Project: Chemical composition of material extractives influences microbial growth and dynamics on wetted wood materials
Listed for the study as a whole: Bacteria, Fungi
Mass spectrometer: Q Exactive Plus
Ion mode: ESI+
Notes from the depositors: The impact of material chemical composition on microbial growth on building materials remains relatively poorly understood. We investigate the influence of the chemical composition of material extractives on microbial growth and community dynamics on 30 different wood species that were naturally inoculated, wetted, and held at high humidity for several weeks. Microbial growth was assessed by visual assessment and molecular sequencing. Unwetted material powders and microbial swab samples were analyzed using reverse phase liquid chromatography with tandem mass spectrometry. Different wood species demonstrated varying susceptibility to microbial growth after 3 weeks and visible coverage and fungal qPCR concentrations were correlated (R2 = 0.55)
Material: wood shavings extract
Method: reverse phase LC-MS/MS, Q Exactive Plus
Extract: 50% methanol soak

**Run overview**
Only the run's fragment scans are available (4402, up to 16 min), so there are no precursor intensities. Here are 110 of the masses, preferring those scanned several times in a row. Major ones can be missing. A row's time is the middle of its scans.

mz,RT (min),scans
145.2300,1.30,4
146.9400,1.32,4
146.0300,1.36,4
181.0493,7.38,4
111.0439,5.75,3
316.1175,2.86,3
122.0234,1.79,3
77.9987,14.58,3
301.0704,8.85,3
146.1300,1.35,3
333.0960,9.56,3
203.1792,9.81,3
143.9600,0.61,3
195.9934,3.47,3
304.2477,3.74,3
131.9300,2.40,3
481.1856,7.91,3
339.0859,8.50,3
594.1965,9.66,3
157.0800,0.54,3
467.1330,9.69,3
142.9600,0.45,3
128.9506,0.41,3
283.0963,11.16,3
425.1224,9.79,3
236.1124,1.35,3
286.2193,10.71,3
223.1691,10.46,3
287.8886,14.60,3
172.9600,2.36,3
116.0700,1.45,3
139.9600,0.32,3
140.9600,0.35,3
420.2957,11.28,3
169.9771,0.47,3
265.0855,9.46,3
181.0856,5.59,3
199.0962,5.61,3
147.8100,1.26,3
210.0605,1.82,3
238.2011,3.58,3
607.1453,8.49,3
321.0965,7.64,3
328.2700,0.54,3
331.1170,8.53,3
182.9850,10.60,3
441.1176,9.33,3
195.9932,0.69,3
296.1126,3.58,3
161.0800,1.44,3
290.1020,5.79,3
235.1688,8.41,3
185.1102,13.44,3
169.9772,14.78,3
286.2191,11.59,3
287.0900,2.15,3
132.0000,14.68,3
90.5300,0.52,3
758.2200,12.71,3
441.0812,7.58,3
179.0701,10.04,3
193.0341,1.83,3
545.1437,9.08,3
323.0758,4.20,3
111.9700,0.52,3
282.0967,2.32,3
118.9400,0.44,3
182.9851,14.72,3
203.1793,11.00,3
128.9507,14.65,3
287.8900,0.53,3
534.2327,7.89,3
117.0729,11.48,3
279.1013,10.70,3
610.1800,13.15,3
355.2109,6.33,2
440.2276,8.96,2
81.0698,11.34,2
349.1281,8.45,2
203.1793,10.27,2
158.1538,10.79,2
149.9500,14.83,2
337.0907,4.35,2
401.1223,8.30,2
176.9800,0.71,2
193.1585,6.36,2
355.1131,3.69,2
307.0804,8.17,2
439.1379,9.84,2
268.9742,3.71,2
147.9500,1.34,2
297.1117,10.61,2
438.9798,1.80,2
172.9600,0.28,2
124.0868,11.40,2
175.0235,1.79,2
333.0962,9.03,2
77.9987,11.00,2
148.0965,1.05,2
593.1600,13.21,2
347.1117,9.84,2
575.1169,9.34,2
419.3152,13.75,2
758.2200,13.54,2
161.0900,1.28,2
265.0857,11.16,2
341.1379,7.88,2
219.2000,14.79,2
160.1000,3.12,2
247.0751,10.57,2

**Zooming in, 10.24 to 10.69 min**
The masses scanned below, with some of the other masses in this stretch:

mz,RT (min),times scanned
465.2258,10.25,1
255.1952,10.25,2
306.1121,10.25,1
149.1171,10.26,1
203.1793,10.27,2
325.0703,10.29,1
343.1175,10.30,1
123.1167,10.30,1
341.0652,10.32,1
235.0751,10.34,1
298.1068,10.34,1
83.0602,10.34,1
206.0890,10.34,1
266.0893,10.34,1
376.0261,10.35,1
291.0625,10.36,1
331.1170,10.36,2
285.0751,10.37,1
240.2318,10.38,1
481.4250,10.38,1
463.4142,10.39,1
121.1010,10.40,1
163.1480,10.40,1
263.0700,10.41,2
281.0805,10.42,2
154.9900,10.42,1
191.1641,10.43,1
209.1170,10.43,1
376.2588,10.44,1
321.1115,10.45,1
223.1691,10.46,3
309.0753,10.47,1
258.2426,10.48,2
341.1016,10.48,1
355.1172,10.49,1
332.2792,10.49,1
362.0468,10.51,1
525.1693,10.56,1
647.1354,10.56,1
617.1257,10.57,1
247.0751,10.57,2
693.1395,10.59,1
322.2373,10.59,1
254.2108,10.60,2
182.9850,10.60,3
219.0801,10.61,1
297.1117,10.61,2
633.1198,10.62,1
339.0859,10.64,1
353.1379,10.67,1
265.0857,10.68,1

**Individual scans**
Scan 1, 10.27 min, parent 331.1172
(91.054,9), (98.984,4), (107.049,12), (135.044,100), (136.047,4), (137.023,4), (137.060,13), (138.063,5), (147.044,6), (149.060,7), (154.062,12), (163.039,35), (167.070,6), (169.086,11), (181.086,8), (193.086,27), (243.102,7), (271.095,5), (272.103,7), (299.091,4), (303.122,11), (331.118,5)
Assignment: Likely formula C18H18O6 ([M+H]+, ion C18H19O6+). (p = 0.97).
Possible structures for C18H18O6 [M+H]+ (probability):
- COc1cc(C2COc3cc(O)ccc3C2=O)cc(OC)c1OC (in silico): 0.14
- 3'-o-methylviolanone, COc1ccc(C2COc3cc(O)ccc3C2=O)c(OC)c1OC: 0.04
- COc1cc(OC)c(C2COc3cc(O)ccc3C2=O)cc1OC: 0.03
- other: 0.79

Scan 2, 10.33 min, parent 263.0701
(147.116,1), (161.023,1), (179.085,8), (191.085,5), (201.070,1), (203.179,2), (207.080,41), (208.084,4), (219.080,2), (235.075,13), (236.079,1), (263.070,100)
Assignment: Ion formula C17H11O3+; adduct and structure open. (p = 0.99)

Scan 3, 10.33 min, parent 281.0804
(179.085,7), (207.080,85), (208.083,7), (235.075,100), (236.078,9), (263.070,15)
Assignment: Ion formula C17H13O4+; adduct and structure open. (p = 1.00)

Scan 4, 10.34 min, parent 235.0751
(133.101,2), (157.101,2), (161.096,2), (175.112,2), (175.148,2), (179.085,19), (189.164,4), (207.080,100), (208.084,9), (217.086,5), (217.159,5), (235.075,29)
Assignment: Neutral losses: CO to 207.080. Likely formula C16H10O2 ([M+H]+, ion C16H11O2+). (p = 0.83).
Possible structures for C16H10O2 [M+H]+ (probability):
- anthracene-9,10-dialdehyde, O=Cc1c2ccccc2c(C=O)c2ccccc12: 0.23
- 3H-phenanthro[9,10-b]furan-2-one, O=C1Cc2c(c3ccccc3c3ccccc23)O1: 0.10
- phenanthrene-3,6-dicarbaldehyde, O=Cc1ccc2ccc3ccc(C=O)cc3c2c1: 0.05
- phenanthrene-2,7-dicarbaldehyde, O=Cc1ccc2c(ccc3cc(C=O)ccc32)c1: 0.03
- other: 0.59

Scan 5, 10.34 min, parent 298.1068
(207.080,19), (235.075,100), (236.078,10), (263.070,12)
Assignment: Tentative composition C17H16NO4+. (p = 0.83)

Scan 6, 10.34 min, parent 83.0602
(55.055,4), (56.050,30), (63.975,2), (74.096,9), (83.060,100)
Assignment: Likely formula C4H6N2 ([M+H]+, ion C4H7N2+). (p = 0.96).
Possible structures for C4H6N2 [M+H]+ (probability):
- Fomepizole, Cc1cn[nH]c1: 0.38
- 4-methylimidazole, Cc1cnc[nH]1: 0.07
- other: 0.55

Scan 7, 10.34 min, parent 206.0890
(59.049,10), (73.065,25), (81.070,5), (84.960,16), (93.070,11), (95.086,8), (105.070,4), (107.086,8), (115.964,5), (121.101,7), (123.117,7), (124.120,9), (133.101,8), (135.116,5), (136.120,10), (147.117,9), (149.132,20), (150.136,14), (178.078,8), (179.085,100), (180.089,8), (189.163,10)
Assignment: Tentative composition C12H13O3+. What was isolated is the M+1 isotope of that ion.

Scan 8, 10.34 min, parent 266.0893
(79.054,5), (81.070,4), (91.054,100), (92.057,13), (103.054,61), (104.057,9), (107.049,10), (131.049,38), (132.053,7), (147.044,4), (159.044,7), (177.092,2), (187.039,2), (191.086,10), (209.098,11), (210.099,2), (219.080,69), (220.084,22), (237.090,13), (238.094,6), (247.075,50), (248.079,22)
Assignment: Low-mass fragments fit 107.049 C7H7O+, 103.054 C8H7+, 91.054 C7H7+, 79.054 C6H7+. Formula: undetermined. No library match.

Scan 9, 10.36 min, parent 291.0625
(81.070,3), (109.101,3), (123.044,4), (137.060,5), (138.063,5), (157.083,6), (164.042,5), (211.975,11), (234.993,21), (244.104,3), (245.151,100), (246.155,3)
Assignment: Tentative composition C16H12NaO4+. Another ion of the same compound would help confirm this. Much of the strong signal is not assigned to this ion.

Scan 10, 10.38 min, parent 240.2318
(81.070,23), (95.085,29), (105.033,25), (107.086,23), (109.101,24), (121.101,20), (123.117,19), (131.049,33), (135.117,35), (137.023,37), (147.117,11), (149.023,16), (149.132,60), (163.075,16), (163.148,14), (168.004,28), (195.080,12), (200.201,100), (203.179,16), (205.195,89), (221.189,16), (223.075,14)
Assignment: Neutral losses: H2O + NH3 to 205.195. Tentative composition C15H30NO+. (p = 0.82)

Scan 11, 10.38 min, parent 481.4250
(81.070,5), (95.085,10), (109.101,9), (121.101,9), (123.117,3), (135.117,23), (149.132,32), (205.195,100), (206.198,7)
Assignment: Ion formula C30H57O4+; adduct and structure open. (p = 1.00).
Possible structures for C15H28O2 [2M+H]+ (probability):
- CC(C)(O)C1CCC2(C)CCCC(C)(O)C2C1: 0.08
- 4-[2-(4-hydroxycyclohexyl)propan-2-yl]cyclohexan-1-ol, CC(C)(C1CCC(O)CC1)C1CCC(O)CC1: 0.06
- other: 0.86

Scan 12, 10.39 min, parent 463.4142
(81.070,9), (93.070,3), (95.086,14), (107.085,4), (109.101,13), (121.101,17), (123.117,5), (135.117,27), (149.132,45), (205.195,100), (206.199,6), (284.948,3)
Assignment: Tentative composition C30H55O3+. (p = 0.82)

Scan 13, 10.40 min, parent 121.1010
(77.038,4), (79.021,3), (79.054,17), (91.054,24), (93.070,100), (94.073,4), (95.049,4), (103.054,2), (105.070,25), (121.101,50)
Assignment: Ion formula C9H13+; adduct and structure open. (p = 1.00)

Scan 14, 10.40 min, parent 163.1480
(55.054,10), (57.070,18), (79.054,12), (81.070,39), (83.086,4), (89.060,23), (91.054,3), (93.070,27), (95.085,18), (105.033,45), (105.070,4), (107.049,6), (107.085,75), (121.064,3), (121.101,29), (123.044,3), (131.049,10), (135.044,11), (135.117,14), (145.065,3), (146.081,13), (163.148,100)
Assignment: Ion formula C12H19+; adduct and structure open. (p = 0.99)

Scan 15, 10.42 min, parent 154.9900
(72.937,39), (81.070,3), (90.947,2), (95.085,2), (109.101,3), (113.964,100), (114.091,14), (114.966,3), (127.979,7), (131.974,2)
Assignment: Likely inorganic or metal-containing ion. (p = 0.80)

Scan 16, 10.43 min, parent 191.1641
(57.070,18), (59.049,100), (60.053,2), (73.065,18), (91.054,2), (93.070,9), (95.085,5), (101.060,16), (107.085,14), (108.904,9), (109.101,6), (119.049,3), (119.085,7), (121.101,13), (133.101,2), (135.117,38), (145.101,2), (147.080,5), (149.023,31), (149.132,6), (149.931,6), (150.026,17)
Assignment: Likely formula C10H22O3 ([M+H]+, ion C10H23O3+). (p = 0.91).
Possible structures for C10H22O3 [M+H]+ (probability):
- 1-(1-butoxypropan-2-yloxy)propan-2-ol, CCCCOCC(C)OCC(C)O: 0.17
- 3-(3-butoxypropoxy)propan-1-ol, CCCCOCCCOCCCO (in silico): 0.03
- other: 0.80

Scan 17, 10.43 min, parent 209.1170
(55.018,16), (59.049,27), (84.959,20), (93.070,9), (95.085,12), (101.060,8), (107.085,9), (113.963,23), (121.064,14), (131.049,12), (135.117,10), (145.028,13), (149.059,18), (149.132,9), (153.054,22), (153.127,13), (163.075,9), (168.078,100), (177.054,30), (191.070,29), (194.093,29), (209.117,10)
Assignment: Likely formula C12H16O3 ([M+H]+, ion C12H17O3+). (p = 0.96).
Possible structures for C12H16O3 [M+H]+ (probability):
- Elemicin, C=CCc1cc(OC)c(OC)c(OC)c1: 0.50
- gamma-Asarone, C=CCc1cc(OC)c(OC)cc1OC: 0.27
- other: 0.23

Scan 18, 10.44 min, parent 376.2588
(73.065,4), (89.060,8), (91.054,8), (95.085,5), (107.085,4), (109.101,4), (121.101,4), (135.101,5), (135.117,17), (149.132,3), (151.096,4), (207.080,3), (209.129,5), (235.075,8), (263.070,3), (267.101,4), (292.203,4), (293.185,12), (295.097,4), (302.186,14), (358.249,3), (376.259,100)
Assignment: Likely formula C21H33N3O3 ([M+H]+, ion C21H34N3O3+). (p = 0.92).
Possible structures for C21H33N3O3 [M+H]+ (probability):
- CC(C)(C)C(=O)Nc1cc(NC(=O)C(C)(C)C)cc(NC(=O)C(C)(C)C)c1: 0.39
- N-[3,5-bis(2-methylbutanoylamino)phenyl]-2-methylbutanamide, CCC(C)C(=O)Nc1cc(NC(=O)C(C)CC)cc(NC(=O)C(C)CC)c1: 0.05
- other: 0.56

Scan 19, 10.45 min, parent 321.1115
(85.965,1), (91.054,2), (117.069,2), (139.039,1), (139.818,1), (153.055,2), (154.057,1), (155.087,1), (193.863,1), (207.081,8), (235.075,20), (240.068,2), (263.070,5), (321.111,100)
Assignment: Likely formula C20H16O4 ([M+H]+, ion C20H17O4+). (p = 0.72)

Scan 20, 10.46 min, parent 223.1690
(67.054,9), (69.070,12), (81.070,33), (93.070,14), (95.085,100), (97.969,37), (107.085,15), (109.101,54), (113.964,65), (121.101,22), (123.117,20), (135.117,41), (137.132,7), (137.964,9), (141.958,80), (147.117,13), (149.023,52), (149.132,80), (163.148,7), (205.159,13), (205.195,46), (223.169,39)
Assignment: Ion formula C14H23O2+; adduct and structure open. (p = 0.99)

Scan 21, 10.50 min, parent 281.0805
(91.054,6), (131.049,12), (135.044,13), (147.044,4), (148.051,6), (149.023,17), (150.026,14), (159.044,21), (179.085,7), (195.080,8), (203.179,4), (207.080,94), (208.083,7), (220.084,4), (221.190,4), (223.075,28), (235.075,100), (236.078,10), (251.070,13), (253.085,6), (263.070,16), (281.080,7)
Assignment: Ion formula C17H13O4+; adduct and structure open. (p = 1.00)

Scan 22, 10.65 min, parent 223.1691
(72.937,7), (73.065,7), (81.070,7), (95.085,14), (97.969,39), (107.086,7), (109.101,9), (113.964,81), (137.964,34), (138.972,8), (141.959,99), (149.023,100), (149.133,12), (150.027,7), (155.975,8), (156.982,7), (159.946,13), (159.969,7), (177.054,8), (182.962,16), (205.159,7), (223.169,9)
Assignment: Ion formula C14H23O2+; adduct and structure open. This scan alone may not settle the call. Much of the strong signal is not assigned to this ion.

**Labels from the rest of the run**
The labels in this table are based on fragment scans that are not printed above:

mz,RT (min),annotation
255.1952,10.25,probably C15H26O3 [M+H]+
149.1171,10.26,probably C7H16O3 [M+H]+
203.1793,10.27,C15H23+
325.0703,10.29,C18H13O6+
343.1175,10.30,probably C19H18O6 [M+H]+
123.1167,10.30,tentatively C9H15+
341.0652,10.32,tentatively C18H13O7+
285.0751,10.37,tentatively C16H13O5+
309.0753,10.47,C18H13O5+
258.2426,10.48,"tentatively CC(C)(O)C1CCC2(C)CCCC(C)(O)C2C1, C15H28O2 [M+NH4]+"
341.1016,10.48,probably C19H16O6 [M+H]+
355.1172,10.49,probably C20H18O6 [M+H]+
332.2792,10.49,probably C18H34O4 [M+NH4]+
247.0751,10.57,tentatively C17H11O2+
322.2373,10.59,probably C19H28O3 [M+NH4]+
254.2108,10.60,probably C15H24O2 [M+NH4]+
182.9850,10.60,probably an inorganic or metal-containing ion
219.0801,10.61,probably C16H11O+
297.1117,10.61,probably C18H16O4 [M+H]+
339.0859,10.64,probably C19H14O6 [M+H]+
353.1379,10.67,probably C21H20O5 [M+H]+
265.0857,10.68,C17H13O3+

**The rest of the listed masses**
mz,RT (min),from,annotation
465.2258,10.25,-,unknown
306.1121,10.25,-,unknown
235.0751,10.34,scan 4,probably C16H10O2 [M+H]+
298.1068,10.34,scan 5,tentatively C17H16NO4+
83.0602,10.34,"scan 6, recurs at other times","probably C4H6N2 [M+H]+ (perhaps background, or a peak's tail)"
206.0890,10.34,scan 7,perhaps an isotope peak of C12H13O3+
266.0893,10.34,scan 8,unknown
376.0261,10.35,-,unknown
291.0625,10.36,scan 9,tentatively C16H12NaO4+ (the spectrum may be mixed)
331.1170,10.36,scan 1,probably C18H18O6 [M+H]+
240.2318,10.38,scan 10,tentatively C15H30NO+
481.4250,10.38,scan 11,C30H57O4+
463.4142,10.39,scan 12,tentatively C30H55O3+
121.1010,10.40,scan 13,C9H13+
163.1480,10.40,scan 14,C12H19+
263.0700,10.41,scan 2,C17H11O3+
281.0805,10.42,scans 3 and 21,C17H13O4+
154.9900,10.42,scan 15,probably an inorganic or metal-containing ion
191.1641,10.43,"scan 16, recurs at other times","probably C10H22O3 [M+H]+ (perhaps background, or a peak's tail)"
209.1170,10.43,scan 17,probably C12H16O3 [M+H]+
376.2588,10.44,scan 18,probably C21H33N3O3 [M+H]+
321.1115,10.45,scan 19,probably C20H16O4 [M+H]+
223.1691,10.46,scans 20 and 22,C14H23O2+
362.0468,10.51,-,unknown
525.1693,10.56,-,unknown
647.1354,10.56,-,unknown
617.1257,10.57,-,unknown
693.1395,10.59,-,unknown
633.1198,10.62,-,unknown